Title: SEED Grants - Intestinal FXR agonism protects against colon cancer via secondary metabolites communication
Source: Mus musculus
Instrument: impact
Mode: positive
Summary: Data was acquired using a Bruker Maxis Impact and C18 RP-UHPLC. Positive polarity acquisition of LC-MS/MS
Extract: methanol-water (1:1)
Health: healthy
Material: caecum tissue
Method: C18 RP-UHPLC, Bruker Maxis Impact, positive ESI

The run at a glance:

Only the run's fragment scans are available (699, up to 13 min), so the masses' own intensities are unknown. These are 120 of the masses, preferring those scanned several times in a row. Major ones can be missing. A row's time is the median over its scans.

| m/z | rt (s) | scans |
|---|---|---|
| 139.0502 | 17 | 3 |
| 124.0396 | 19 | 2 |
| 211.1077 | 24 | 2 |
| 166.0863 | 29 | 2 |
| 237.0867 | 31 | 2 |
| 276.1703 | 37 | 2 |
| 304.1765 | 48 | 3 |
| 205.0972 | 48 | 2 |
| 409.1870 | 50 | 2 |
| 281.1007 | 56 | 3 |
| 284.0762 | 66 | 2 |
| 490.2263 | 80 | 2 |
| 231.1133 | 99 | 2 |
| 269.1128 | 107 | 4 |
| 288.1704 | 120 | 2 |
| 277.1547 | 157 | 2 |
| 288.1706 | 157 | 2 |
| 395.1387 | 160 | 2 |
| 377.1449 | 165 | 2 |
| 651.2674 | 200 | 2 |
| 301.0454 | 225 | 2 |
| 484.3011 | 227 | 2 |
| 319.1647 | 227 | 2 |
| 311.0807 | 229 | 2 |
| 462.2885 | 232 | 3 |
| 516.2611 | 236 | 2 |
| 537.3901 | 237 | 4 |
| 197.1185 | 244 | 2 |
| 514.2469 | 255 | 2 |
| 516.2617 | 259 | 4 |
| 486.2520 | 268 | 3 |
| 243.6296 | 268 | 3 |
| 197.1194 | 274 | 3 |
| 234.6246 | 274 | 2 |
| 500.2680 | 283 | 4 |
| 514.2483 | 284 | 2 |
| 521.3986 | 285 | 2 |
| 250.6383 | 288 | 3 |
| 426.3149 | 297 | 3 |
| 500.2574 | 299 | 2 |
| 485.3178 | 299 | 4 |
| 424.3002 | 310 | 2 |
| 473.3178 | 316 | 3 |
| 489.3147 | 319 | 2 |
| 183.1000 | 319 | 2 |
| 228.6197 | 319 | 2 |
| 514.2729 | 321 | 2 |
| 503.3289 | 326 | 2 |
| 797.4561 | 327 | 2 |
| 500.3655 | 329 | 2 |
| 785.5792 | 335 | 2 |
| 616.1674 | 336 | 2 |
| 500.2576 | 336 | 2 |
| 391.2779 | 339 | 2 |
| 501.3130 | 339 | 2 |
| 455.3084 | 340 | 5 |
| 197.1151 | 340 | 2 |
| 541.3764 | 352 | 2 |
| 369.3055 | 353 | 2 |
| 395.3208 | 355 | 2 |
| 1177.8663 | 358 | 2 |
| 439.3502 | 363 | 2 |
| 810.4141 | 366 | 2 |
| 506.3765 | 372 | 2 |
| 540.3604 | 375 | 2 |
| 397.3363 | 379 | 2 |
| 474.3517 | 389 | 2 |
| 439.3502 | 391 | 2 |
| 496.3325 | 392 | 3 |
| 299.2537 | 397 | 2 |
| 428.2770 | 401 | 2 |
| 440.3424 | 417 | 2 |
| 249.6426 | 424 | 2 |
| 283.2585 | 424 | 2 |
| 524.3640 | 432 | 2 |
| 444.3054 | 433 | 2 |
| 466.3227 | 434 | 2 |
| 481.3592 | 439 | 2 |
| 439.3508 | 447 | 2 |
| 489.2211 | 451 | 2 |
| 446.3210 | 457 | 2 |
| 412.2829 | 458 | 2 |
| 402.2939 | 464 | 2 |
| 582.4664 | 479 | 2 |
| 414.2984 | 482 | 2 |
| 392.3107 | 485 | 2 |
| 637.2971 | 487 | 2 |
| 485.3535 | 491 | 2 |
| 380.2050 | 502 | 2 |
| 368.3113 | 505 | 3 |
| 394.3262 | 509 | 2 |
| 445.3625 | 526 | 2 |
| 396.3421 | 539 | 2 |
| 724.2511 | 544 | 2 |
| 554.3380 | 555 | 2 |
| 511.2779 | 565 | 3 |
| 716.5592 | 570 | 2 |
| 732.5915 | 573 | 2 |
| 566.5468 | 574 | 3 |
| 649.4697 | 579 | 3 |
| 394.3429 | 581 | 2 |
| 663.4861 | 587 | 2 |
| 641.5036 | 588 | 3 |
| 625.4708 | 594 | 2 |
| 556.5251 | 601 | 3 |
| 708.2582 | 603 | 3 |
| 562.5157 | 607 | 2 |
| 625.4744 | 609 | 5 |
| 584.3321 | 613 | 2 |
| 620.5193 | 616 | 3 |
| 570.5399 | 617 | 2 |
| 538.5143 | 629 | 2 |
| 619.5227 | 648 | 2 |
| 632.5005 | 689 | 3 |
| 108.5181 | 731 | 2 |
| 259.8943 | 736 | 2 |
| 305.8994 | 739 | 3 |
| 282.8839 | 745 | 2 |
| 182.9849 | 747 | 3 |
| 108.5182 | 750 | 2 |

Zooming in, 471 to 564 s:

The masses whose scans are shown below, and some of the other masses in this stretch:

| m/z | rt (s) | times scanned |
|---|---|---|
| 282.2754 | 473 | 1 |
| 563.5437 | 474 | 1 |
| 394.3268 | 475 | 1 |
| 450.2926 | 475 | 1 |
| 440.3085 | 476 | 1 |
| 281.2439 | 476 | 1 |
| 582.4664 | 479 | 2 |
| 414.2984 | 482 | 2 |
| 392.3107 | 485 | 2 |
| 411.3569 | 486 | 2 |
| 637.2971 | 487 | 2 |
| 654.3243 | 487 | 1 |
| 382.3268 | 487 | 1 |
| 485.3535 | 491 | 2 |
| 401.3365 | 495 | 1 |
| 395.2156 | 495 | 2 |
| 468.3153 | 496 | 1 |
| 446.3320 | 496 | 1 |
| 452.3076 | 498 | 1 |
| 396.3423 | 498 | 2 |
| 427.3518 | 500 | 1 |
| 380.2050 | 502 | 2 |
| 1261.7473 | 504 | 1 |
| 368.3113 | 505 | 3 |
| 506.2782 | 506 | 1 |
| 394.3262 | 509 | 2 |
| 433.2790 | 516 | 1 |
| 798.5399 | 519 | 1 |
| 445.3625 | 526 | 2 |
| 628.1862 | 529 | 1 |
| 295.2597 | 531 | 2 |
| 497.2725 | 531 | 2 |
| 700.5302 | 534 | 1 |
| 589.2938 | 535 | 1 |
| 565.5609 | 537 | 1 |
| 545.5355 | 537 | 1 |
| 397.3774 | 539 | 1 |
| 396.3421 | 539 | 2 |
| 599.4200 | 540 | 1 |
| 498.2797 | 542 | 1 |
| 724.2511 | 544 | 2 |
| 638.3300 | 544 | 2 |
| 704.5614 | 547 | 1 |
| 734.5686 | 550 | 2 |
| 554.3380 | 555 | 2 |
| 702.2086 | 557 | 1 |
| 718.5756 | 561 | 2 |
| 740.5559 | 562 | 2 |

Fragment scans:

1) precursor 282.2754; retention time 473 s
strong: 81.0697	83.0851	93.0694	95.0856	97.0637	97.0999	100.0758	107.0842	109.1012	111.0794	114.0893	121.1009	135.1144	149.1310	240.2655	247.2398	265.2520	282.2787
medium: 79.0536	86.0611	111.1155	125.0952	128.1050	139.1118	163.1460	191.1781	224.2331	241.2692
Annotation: Losses from the precursor: H2O + NH3 to 247.2398, C2H2O to 240.2655. Low-mass fragments fit 81.0697 C6H9+.

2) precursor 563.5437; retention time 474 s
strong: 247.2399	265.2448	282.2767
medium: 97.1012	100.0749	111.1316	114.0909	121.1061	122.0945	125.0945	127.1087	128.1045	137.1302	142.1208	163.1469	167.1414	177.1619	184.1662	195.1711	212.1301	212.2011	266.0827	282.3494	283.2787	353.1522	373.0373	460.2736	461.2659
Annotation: The ion at 282.2767 would be the monomer if this is a proton-bound dimer. Low-mass fragments fit 97.1012 C7H13+.

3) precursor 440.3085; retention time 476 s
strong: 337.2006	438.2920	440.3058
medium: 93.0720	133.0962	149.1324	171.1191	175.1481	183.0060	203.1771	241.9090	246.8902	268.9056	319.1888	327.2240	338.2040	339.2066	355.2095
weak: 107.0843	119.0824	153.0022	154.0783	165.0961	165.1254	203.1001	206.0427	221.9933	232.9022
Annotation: Low-mass fragments fit 149.1324 C11H17+, 133.0962 C5H13N2O2+.

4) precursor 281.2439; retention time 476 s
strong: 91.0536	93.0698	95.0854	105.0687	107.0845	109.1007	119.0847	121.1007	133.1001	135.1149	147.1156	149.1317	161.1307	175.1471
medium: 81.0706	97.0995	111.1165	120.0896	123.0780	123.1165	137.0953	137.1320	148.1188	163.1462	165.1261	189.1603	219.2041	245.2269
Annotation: Low-mass fragments fit 81.0706 C6H9+.

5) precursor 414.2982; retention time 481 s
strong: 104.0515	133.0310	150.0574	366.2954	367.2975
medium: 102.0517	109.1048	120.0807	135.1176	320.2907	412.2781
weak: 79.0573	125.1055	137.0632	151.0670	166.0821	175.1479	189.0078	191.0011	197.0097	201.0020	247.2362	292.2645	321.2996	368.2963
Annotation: Best ion formula, uncertain: C24H41NNaO3+. Another ion of the same compound would help confirm this. Some main peaks are unassigned, so the spectrum may be mixed.

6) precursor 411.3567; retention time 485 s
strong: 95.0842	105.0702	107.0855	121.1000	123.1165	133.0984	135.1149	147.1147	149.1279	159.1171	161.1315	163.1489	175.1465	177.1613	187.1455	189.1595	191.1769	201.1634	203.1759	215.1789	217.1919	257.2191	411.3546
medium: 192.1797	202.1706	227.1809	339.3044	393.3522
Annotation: Low-mass fragments fit 163.1489 C12H19+, 159.1171 C12H15+, 149.1279 C6H17N2O2+, 107.0855 C8H11+, 105.0702 C8H9+.

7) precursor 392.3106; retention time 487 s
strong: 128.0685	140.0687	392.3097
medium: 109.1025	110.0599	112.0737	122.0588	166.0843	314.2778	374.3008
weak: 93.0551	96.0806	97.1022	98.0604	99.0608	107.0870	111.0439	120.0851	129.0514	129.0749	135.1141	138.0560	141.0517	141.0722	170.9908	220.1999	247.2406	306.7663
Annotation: Low-mass fragments fit 109.1025 C8H13+, 97.1022 C7H13+, 96.0806 C6H10N+.

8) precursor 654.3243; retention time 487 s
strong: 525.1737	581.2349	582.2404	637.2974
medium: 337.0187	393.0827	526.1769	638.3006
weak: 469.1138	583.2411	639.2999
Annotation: Losses from the precursor: NH3 to 637.2974. Tentative formulas, best first: C31H48N3O12+ 0.22.

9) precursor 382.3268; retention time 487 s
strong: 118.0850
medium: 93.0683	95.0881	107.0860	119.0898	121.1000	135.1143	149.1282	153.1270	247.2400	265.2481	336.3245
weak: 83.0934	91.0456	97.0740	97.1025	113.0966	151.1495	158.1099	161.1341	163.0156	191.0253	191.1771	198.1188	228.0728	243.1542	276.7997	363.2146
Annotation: Low-mass fragments fit 149.1282 C6H17N2O2+, 107.0860 C8H11+.

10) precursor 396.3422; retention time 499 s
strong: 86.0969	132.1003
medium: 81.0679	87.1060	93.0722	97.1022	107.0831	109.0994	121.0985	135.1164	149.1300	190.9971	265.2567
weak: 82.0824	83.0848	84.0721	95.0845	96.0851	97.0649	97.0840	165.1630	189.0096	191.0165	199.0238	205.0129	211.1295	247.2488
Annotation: Low-mass fragments fit 97.1022 C7H13+, 86.0969 C5H12N+. Possible markers: 86.0969 (leucine or isoleucine immonium).

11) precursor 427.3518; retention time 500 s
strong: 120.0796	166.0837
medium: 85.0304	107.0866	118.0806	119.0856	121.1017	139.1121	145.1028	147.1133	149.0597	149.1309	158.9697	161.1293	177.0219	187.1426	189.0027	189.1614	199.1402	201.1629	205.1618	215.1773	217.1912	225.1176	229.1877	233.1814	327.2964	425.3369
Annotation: Tentative formulas, best first: C24H47N2O4+ 0.83. The first would be C24H46N2O4 as [M+H]+. Under C24H47N2O4+: assigned product ions: 217.1912 C11H25N2O2+, 215.1773 C11H23N2O2+, 201.1629 C15H21+, 189.1614 C9H21N2O2+, 161.1293 C7H17N2O2+, 149.0597 C9H9O2+, 147.1133 C6H15N2O2+, 145.1028 C11H13+, 139.1121 C9H15O+, 121.1017 C9H13+, 119.0856 C9H11+, 107.0866 C8H11+.

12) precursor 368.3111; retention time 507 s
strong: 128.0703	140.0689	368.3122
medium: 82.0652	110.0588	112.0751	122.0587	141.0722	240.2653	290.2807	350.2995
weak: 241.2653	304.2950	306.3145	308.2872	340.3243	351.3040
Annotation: Losses from the precursor: H2O to 350.2995. Low-mass fragments fit 82.0652 C5H8N+.

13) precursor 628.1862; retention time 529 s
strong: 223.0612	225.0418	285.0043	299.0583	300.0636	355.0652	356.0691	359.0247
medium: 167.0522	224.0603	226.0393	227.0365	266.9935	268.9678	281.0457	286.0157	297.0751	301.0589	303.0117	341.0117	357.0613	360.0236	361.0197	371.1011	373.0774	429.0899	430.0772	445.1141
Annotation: Composition C27H34NO16+; not identified further. Estimated probability 1.00.
Fragment ions: m/z 445.1141 C22H21O10+; m/z 429.0899 C14H21O15+; m/z 373.0774 C15H17O11+; m/z 361.0197 C16H9O10+; m/z 359.0247 C13H11O12+; m/z 357.0613 C18H13O8+; m/z 355.0652 C15H15O10+; m/z 297.0751 C17H13O5+; m/z 281.0457 C16H9O5+; m/z 223.0612 C11H11O5+

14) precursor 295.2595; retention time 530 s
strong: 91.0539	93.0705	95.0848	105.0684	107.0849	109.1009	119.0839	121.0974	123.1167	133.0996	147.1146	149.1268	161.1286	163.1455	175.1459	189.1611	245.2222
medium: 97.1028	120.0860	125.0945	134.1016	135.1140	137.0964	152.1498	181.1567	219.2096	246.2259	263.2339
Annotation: Losses from the precursor: CH4O to 263.2339. Low-mass fragments fit 93.0705 C7H9+.

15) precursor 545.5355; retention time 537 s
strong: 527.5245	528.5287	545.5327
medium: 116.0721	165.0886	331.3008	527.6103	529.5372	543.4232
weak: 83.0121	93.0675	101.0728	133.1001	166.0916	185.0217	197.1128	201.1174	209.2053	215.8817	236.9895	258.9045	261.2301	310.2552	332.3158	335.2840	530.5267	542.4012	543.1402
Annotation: Reads as inorganic or metal-containing ion. Estimated probability 0.80.

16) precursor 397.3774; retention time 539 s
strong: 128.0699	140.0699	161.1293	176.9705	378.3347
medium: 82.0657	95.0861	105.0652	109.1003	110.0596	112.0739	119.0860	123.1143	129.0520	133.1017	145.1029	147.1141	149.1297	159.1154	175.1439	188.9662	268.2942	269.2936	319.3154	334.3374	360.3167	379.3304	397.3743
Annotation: Low-mass fragments fit 133.1017 C10H13+, 119.0860 C9H11+, 105.0652 C3H9N2O2+, 95.0861 C7H11+, 82.0657 C5H8N+. Tentative formulas, best first: C24H49N2O2+ 0.20.

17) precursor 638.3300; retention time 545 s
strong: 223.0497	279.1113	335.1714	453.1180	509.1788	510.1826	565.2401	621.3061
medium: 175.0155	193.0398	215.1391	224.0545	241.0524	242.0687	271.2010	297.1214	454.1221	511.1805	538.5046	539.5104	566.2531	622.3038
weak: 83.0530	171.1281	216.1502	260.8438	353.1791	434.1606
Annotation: Composition C33H54NO7P2+; not identified further.

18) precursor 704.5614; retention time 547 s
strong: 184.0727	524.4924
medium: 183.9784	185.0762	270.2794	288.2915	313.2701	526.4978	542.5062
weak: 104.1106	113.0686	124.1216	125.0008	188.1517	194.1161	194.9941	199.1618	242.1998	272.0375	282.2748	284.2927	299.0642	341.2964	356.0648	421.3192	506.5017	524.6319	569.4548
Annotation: ether phosphatidylcholine; PC O-31:1; C39H78NO7P; [M+H]+.
Fragment ions: m/z 288.2915 C17H38NO2+; m/z 270.2794 C17H36NO+; m/z 184.0727 C5H15NO4P+; m/z 125.0008 C2H6O4P+

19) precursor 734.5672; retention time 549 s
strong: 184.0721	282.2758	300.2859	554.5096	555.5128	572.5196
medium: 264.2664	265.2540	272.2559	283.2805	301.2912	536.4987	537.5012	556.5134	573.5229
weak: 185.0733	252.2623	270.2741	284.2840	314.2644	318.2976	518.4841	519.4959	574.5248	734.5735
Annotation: Lipid: PC 32:0 (C40H80NO8P, [M+H]+). Sum composition; the individual chains are not resolved.
Fragment ions: m/z 734.5735 C40H81NO8P+ precursor; m/z 572.5196 C34H71NO3P+; m/z 265.2540 C18H33O+

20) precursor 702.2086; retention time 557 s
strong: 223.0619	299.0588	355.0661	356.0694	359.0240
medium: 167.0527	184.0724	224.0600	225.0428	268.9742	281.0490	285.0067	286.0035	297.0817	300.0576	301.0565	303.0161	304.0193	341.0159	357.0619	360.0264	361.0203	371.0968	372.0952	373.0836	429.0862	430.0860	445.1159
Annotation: Tentative formulas, best first: C26H40NO21+ 0.14.

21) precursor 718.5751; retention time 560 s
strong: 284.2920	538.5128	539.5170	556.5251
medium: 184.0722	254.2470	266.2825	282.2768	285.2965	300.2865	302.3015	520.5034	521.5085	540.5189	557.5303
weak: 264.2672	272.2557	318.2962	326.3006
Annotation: Losses from the precursor: C6H10O5 to 556.5251, C6H12O6 to 538.5128.

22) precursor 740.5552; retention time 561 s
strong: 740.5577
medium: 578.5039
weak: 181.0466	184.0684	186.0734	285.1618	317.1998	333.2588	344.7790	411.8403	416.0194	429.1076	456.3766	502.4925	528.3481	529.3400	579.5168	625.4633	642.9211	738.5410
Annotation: Tentatively the lipid PC O-34:4 (C42H78NO7P, [M+H]+). This scan alone may not settle the call. Estimated probability 0.70.
Fragment ions: m/z 740.5577 C42H79NO7P+ precursor; m/z 528.3481 C28H51NO6P+; m/z 285.1618 C15H26O3P+

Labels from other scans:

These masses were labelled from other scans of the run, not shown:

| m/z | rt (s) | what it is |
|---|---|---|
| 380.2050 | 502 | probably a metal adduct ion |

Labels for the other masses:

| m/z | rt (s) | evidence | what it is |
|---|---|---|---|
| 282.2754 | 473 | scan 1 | unknown |
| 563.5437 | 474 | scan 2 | unknown |
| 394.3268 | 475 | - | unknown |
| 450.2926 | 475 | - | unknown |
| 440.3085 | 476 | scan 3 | unknown |
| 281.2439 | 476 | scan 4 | unknown |
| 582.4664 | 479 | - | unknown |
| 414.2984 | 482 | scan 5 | tentatively C24H41NNaO3+ (the spectrum may be mixed) |
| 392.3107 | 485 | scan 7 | unknown |
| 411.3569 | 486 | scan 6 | unknown |
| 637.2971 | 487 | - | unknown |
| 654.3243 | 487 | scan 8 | unknown |
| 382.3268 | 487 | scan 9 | unknown |
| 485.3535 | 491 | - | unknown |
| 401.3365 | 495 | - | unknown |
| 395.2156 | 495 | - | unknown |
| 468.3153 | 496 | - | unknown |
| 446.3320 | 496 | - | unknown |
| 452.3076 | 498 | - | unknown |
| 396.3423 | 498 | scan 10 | unknown |
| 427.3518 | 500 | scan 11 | unknown |
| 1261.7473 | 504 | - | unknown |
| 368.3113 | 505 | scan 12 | unknown |
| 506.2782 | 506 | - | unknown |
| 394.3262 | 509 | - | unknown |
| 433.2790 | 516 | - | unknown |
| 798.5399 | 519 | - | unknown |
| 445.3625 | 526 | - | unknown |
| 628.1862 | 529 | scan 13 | C27H34NO16+ |
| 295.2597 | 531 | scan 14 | unknown |
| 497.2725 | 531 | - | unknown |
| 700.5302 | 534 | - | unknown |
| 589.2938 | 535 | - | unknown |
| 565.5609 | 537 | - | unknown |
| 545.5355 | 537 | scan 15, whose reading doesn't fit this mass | unknown |
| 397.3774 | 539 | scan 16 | unknown |
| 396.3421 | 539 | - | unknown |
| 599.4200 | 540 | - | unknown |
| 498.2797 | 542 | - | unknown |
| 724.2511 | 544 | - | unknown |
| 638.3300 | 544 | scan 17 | probably C33H54NO7P2+ |
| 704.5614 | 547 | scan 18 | PC O-31:1, C39H78NO7P [M+H]+ |
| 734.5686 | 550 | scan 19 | PC 32:0, C40H80NO8P [M+H]+ |
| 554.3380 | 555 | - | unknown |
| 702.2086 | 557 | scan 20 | unknown |
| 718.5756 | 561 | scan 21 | unknown |
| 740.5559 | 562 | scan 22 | tentatively PC O-34:4, C42H78NO7P [M+H]+ |